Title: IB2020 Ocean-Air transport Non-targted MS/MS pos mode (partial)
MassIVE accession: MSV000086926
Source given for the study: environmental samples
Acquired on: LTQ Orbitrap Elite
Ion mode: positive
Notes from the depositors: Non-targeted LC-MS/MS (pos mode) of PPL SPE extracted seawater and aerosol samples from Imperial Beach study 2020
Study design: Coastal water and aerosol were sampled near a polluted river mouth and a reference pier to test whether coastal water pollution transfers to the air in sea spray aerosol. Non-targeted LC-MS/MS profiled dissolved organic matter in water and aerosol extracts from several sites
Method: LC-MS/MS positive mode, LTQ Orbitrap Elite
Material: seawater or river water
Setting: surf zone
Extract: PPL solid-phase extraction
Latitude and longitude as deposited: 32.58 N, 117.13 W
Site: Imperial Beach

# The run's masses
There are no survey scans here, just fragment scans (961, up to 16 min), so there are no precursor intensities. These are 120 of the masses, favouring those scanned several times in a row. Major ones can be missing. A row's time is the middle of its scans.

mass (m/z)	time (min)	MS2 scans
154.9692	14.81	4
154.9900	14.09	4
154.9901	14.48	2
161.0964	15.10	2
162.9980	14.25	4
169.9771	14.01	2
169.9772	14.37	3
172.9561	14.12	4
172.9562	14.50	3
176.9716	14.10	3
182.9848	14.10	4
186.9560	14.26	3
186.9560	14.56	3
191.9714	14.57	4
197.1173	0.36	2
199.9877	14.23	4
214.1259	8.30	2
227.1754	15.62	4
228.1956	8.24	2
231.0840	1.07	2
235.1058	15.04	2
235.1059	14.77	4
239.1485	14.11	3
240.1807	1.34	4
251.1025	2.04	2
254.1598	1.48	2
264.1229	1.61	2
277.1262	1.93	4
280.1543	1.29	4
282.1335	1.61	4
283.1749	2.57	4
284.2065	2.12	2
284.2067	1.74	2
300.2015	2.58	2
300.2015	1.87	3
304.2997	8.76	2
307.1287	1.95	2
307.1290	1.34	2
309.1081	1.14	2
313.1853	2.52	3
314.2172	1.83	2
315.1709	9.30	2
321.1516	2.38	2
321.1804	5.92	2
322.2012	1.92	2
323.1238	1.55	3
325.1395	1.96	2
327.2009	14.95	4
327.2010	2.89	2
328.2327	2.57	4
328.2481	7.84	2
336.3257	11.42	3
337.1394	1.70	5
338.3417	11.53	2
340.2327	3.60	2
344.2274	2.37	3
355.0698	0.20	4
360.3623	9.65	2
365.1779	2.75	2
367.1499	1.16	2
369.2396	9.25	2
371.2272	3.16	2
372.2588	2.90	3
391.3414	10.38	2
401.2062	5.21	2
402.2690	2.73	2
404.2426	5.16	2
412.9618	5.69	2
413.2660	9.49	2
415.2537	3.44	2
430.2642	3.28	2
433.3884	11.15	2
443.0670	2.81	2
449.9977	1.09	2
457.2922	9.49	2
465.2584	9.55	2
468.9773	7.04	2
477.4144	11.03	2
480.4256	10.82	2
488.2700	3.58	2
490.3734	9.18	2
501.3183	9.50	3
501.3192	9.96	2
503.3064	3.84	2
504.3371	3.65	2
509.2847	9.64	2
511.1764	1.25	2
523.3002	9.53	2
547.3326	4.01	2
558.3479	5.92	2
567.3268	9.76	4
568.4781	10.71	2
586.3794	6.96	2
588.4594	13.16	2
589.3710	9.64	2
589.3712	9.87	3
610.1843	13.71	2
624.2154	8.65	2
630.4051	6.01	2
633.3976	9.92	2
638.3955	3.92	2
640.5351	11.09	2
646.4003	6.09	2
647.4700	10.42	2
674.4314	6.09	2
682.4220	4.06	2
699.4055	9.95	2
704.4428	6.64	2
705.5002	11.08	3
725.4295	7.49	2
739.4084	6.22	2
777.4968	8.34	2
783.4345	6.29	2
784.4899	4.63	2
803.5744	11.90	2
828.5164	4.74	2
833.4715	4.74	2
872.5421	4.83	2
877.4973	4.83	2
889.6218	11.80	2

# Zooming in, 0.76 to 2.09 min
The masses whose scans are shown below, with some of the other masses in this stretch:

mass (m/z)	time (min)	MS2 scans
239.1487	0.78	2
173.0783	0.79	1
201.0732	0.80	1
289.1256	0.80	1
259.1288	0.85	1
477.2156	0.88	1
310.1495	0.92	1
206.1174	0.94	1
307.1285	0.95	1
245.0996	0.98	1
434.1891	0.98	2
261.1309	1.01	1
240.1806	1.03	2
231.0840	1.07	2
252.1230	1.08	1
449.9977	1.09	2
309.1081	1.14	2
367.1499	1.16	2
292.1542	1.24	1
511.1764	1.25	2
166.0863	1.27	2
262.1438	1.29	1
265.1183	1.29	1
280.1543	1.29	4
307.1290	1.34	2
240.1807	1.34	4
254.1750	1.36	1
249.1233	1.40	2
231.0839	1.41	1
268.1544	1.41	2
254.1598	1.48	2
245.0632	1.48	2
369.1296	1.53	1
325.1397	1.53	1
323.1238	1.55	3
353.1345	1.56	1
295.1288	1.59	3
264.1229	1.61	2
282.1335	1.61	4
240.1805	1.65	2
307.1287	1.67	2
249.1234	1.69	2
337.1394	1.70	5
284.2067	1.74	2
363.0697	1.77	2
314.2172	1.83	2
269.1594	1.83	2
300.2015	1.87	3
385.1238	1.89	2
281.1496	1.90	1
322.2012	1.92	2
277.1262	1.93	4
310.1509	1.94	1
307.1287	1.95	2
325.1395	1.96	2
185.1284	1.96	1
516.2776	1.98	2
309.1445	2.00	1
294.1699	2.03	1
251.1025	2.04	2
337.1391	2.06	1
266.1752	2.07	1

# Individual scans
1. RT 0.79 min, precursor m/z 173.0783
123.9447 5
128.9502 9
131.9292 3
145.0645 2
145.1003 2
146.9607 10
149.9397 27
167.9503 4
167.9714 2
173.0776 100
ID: Reads as inorganic or metal-containing ion. (p = 0.80)

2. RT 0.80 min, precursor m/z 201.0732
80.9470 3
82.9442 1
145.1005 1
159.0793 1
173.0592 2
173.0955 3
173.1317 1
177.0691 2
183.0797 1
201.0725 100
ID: Unknown.

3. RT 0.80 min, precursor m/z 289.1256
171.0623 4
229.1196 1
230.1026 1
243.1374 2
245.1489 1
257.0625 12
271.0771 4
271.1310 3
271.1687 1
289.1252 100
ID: No confident match or formula.

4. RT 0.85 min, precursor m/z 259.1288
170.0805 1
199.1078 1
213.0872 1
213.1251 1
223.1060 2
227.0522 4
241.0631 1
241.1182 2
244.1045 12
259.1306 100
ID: Precursor loses H2O to 241.1182, 2 H2O to 223.1060, C2H6O to 213.0872. Fragments with one fitting formula: 170.0805 C8H12NO3+.

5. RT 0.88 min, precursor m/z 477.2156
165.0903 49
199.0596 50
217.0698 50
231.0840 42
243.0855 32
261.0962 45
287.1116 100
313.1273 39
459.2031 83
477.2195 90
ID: Precursor loses H2O to 459.2031. Candidate ion formulas, none certain: C22H37O9S+ 0.14.

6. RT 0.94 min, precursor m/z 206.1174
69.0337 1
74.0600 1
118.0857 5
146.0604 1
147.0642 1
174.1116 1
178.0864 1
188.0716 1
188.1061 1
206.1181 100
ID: Tentative composition C12H16NO2+. (p = 0.80).
Peak formulas, by exact mass:
- 69.0337: C4H5O+
- 74.0600: C3H8NO+
- 118.0857: C5H12NO2+
- 146.0604: C9H8NO+
- 178.0864: C10H12NO2+
- 188.1061: C12H14NO+
- 206.1181: precursor

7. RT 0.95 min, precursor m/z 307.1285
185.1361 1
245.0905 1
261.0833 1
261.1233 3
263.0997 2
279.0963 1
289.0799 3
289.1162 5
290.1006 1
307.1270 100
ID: Composition C15H19N2O5+; not identified further.

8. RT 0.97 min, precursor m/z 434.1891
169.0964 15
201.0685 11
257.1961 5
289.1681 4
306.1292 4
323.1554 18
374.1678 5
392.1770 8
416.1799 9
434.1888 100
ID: Precursor loses C2H2O to 392.1770, C2H4O2 to 374.1678. Fragments with one fitting formula: 169.0964 C8H13N2O2+.

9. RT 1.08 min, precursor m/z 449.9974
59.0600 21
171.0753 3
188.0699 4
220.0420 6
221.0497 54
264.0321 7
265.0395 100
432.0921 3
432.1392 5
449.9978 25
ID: Fragments with one fitting formula: 59.0600 C2H7N2+. Candidate ion formulas, none certain: C18H13ClN3O5S2+ 0.12.

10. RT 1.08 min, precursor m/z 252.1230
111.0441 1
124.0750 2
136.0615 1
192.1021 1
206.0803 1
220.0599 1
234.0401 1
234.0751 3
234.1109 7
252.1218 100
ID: Likely formula C13H17NO4 ([M+H]+, ion C13H18NO4+). (p = 0.89).
Peak formulas, by exact mass:
- 111.0441: C6H7O2+
- 124.0750: C7H10NO+
- 192.1021: C11H14NO2+
- 206.0803: C11H12NO3+
- 234.1109: C13H16NO3+
- 252.1218: precursor

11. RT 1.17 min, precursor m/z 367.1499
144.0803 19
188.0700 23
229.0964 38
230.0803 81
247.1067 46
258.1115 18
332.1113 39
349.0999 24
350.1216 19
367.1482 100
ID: [M+H]+ of C17H22N2O7; best candidate, uncertain: Tryptophan 2-C-mannoside, NC(Cc1c(C2OC(CO)C(O)C(O)C2O)[nH]c2ccccc12)C(=O)O. (p = 0.60).
Peak formulas, by exact mass:
- 144.0803: C10H10N+
- 188.0700: C11H10NO2+
- 229.0964: C13H13N2O2+
- 230.0803: C13H12NO3+
- 247.1067: C13H15N2O3+
- 258.1115: C15H16NO3+
- 332.1113: C17H18NO6+
- 350.1216: C17H20NO7+
- 367.1482: precursor
Possible structures for C17H22N2O7 [M+H]+ (probability):
- Tryptophan 2-C-mannoside, NC(Cc1c(C2OC(CO)C(O)C(O)C2O)[nH]c2ccccc12)C(=O)O (0.60)
- O=C(O)C1Cc2c([nH]c3ccccc23)C(C(O)C(O)C(O)C(O)CO)N1 (0.10)
- 1-beta-D-Glucopyranosyl-L-tryptophan, NC(Cc1cn(C2OC(CO)C(O)C(O)C2O)c2ccccc12)C(=O)O (0.06)
- not listed (0.24)

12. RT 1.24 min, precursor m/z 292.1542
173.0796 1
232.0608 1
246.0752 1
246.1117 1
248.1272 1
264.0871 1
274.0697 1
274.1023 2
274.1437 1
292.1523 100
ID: Tentative composition C16H22NO4+.

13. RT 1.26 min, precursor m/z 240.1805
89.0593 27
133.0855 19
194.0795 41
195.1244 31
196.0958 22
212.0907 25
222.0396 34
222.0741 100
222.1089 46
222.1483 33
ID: Composition C10H26NO5+; not identified further. This scan alone may not settle the call.

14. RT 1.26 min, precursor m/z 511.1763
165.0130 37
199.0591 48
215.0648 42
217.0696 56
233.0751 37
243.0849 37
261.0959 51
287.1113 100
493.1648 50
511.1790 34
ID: Precursor loses H2O to 493.1648. Candidate ion formulas, none certain: C19H31N2O14+ 0.89. Assuming C19H31N2O14+: fragments: 493.1648 C19H29N2O13+, 287.1113 C13H19O7+, 261.0959 C11H17O7+, 243.0849 C11H15O6+, 233.0751 C8H13N2O6+, 217.0696 C9H13O6+, 215.0648 C8H11N2O5+, 199.0591 C9H11O5+, 165.0130 C3H5N2O6+.

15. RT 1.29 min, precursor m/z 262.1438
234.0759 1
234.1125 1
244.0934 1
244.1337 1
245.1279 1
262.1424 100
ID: Composition C15H20NO3+; not identified further. This scan alone may not settle the call.

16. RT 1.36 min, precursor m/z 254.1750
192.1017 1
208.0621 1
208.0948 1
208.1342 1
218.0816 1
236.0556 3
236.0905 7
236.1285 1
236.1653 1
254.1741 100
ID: Tentative composition C14H24NO3+. This spectrum alone may not be enough to confirm it.

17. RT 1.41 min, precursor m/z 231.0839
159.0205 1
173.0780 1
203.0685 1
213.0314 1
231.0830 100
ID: Tentative composition C8H16NaO6+.

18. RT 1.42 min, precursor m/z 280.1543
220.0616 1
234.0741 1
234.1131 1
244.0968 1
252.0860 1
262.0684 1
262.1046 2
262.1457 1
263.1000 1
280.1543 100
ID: Tentative composition C15H22NO4+. This scan alone may not settle the call.

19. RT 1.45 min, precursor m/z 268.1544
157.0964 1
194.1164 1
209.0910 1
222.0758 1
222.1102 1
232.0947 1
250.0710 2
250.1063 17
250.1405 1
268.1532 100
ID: Tentative composition C14H22NO4+. Another ion of the same compound would help confirm this.

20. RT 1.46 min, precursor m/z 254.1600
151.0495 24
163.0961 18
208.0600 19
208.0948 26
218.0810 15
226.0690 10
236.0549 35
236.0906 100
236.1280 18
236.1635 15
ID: Composition C10H24NO6+; not identified further. This scan alone may not settle the call.

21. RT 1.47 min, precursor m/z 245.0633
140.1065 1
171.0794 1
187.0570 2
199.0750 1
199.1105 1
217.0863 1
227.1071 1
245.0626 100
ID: Tentative composition C8H14NaO7+.

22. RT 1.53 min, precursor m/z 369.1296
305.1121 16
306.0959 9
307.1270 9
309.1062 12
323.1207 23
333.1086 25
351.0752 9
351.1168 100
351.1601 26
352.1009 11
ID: Precursor loses NH3 to 352.1009, H2O to 351.1168, CH2O2 + H2O to 305.1121. Candidate ion formulas, none certain: C16H21N2O8+ 0.57. The first would be C16H20N2O8 as [M+H]+. Assuming C16H21N2O8+: assigned product ions: 352.1009 C16H18NO8+, 351.1168 C16H19N2O7+, 309.1062 C14H17N2O6+, 307.1270 C15H19N2O5+, 306.0959 C15H16NO6+, 305.1121 C15H17N2O5+.

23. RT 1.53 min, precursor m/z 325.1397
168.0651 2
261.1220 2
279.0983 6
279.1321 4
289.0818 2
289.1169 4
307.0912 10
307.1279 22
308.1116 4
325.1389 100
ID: Likely formula C15H20N2O6 ([M+H]+, ion C15H21N2O6+). (p = 0.78).
Peak formulas, by exact mass:
- 168.0651: C8H10NO3+
- 261.1220: C14H17N2O3+
- 279.1321: C14H19N2O4+
- 289.1169: C15H17N2O4+
- 307.1279: C15H19N2O5+
- 308.1116: C15H18NO6+
- 325.1389: precursor

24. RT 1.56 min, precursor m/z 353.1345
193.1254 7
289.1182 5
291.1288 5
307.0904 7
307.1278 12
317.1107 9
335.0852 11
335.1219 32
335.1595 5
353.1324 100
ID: Tentative composition C16H21N2O7+. This scan alone may not settle the call. (p = 0.83).
Peak formulas, by exact mass:
- 307.0904: C14H15N2O6+
- 307.1278: C15H19N2O5+
- 335.1219: C16H19N2O6+
- 353.1324: precursor

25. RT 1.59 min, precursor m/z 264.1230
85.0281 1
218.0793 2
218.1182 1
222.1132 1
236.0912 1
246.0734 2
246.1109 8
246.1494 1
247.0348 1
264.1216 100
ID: Tentative composition C14H18NO4+. Another ion of the same compound would help confirm this. (p = 0.84).
Peak formulas, by exact mass:
- 85.0281: C4H5O2+
- 218.0793: C12H12NO3+
- 236.0912: C12H14NO4+
- 246.1109: C14H16NO3+
- 264.1216: precursor

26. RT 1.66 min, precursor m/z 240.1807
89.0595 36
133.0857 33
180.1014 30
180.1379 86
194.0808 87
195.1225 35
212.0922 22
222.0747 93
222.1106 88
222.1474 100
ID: Composition C10H26NO5+; not identified further. This scan alone may not settle the call.

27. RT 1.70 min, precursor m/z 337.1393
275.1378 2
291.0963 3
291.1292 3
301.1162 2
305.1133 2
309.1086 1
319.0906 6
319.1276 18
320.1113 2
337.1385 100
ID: Tentative composition C16H21N2O6+. (p = 0.85).
Peak formulas, by exact mass:
- 275.1378: C15H19N2O3+
- 291.0963: C14H15N2O5+
- 301.1162: C16H17N2O4+
- 319.1276: C16H19N2O5+
- 320.1113: C16H18NO6+
- 337.1385: precursor

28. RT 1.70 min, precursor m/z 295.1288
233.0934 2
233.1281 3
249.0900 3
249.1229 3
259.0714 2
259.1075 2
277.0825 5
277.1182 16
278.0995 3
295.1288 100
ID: Composition C14H19N2O5+; not identified further.

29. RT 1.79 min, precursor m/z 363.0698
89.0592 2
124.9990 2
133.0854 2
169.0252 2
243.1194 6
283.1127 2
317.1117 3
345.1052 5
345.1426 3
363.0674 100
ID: Precursor loses SO3 to 283.1127. Fragments with one fitting formula: 133.0854 C6H13O3+, 89.0592 C4H9O2+. Possible markers: 133.0854 (polyethylene glycol unit), 89.0592 (polyethylene glycol unit).

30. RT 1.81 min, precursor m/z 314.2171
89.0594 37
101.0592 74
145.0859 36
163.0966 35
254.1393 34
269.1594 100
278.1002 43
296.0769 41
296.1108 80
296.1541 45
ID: Likely formula C13H28O7 ([M+NH4]+, ion C13H32NO7+).

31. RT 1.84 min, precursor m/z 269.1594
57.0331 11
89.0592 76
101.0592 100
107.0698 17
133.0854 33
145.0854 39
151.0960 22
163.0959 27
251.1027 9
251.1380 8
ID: Candidate ion formulas, none certain: C11H25O7+ 0.80. The first would be C11H24O7 as [M+H]+. Assuming C11H25O7+: assigned ions: 163.0959 C7H15O4+, 151.0960 C6H15O4+, 145.0854 C7H13O3+, 133.0854 C6H13O3+, 107.0698 C4H11O3+, 101.0592 C5H9O2+, 89.0592 C4H9O2+, 57.0331 C3H5O+.

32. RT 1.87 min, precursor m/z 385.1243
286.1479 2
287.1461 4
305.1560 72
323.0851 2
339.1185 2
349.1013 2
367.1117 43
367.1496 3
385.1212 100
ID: Likely hexaethylene glycol monophosphate, O=P(O)(O)OCCOCCOCCOCCOCCOCCO (C12H27O10P, [M+Na]+). (p = 0.73). Class: Organic phosphoric acids and derivatives.
Peak formulas, by exact mass:
- 287.1461: C12H24NaO6+
- 305.1560: C12H26NaO7+
- 367.1117: C12H25NaO9P+
- 385.1212: precursor
Possible structures for C12H27O10P [M+Na]+ (probability):
- hexaethylene glycol monophosphate, O=P(O)(O)OCCOCCOCCOCCOCCOCCO (0.73)
- not listed (0.27)

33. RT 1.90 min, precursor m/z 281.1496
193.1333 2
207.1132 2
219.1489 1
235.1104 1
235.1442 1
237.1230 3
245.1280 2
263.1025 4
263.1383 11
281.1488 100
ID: Composition C14H21N2O4+; not identified further. This scan alone may not settle the call. (p = 0.95).
Peak formulas, by exact mass:
- 193.1333: C11H17N2O+
- 219.1489: C13H19N2O+
- 237.1230: C12H17N2O3+
- 245.1280: C14H17N2O2+
- 263.1383: C14H19N2O3+
- 281.1488: precursor

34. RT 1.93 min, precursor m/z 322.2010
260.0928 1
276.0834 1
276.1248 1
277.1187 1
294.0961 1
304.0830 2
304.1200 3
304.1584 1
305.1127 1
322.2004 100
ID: Tentative composition C18H28NO4+. This spectrum alone may not be enough to confirm it.

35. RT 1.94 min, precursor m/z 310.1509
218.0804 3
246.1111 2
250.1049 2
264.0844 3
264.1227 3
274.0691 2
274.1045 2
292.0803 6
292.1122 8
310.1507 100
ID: Reads as metal adduct ion. (p = 0.55)

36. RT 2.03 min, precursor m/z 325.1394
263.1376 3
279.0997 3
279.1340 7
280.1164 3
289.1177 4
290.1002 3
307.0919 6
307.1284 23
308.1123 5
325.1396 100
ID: Likely formula C15H20N2O6 ([M+H]+, ion C15H21N2O6+). (p = 0.81).
Peak formulas, by exact mass:
- 263.1376: C14H19N2O3+
- 280.1164: C14H18NO5+
- 289.1177: C15H17N2O4+
- 290.1002: C15H16NO5+
- 307.1284: C15H19N2O5+
- 308.1123: C15H18NO6+
- 325.1396: precursor

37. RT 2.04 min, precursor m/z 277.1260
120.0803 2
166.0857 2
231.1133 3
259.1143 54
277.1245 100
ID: Precursor loses H2O to 259.1143. Candidate ion formulas, none certain: C16H21O2S+ 0.08.

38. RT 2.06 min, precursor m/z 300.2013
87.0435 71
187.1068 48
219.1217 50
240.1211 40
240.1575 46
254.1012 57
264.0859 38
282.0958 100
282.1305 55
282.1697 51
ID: Tentative composition C12H30NO7+. This scan alone may not settle the call.

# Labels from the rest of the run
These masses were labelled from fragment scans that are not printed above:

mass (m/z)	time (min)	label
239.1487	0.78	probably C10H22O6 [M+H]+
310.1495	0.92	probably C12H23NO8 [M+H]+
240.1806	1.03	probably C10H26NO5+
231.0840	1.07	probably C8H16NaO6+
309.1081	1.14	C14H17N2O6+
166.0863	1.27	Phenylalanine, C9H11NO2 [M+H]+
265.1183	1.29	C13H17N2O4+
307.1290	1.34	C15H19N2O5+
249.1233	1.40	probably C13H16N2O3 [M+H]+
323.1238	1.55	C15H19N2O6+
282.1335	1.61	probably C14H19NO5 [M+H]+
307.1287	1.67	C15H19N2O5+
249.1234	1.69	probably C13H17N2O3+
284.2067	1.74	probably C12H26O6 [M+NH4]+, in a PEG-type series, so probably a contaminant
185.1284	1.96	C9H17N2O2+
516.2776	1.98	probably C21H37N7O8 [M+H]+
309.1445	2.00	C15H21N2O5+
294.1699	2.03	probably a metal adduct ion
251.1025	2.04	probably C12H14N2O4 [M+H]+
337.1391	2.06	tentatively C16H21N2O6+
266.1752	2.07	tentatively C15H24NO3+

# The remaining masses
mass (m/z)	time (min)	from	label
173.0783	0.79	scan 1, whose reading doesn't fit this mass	not assigned
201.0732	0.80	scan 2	not assigned
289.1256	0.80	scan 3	not assigned
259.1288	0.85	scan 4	not assigned
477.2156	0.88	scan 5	not assigned
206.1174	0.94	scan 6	tentatively C12H16NO2+
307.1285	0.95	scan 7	probably C15H19N2O5+
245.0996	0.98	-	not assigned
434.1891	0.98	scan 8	not assigned
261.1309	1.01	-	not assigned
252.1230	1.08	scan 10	probably C13H17NO4 [M+H]+
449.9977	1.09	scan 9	not assigned
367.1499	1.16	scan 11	tentatively Tryptophan 2-C-mannoside, C17H22N2O7 [M+H]+
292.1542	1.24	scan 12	tentatively C16H22NO4+
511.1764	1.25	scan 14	not assigned
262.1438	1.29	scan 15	probably C15H20NO3+
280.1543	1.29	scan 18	tentatively C15H22NO4+
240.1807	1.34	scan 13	probably C10H26NO5+, in a PEG-type series, so probably a contaminant
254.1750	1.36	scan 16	tentatively C14H24NO3+
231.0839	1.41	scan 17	tentatively C8H16NaO6+
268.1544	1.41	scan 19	tentatively C14H22NO4+
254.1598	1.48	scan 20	probably C10H24NO6+
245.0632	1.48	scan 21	tentatively C8H14NaO7+
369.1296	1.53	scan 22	not assigned
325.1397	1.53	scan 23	probably C15H20N2O6 [M+H]+
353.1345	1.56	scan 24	tentatively C16H21N2O7+
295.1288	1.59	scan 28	probably C14H19N2O5+
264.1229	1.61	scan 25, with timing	probably [M+H-H2O]+ of the molecule that gives 282.1335 (C14H19NO5)
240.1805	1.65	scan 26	probably C10H26NO5+, in a PEG-type series, so probably a contaminant
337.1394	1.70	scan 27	tentatively C16H21N2O6+
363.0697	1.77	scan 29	not assigned
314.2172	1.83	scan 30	probably C13H28O7 [M+NH4]+
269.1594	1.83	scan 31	not assigned
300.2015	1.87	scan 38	tentatively C12H30NO7+, in a PEG-type series, so probably a contaminant
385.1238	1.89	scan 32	likely hexaethylene glycol monophosphate, C12H27O10P [M+Na]+, usually a lab contaminant
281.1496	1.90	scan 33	probably C14H21N2O4+
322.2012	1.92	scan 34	tentatively C18H28NO4+
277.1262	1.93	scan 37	not assigned
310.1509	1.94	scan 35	probably a metal adduct ion
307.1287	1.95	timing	probably [M+H-H2O]+ of the molecule that gives 325.1395 (C15H20N2O6)
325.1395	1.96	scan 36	probably C15H20N2O6 [M+H]+

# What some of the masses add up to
- At 1.61 min, 2 masses probably come from one molecule, C14H19NO5: 282.1335 [M+H]+ and 264.1229 [M+H-H2O]+.
- At 1.96 min, 2 masses probably come from one molecule, C15H20N2O6: 325.1395 [M+H]+ and 307.1287 [M+H-H2O]+.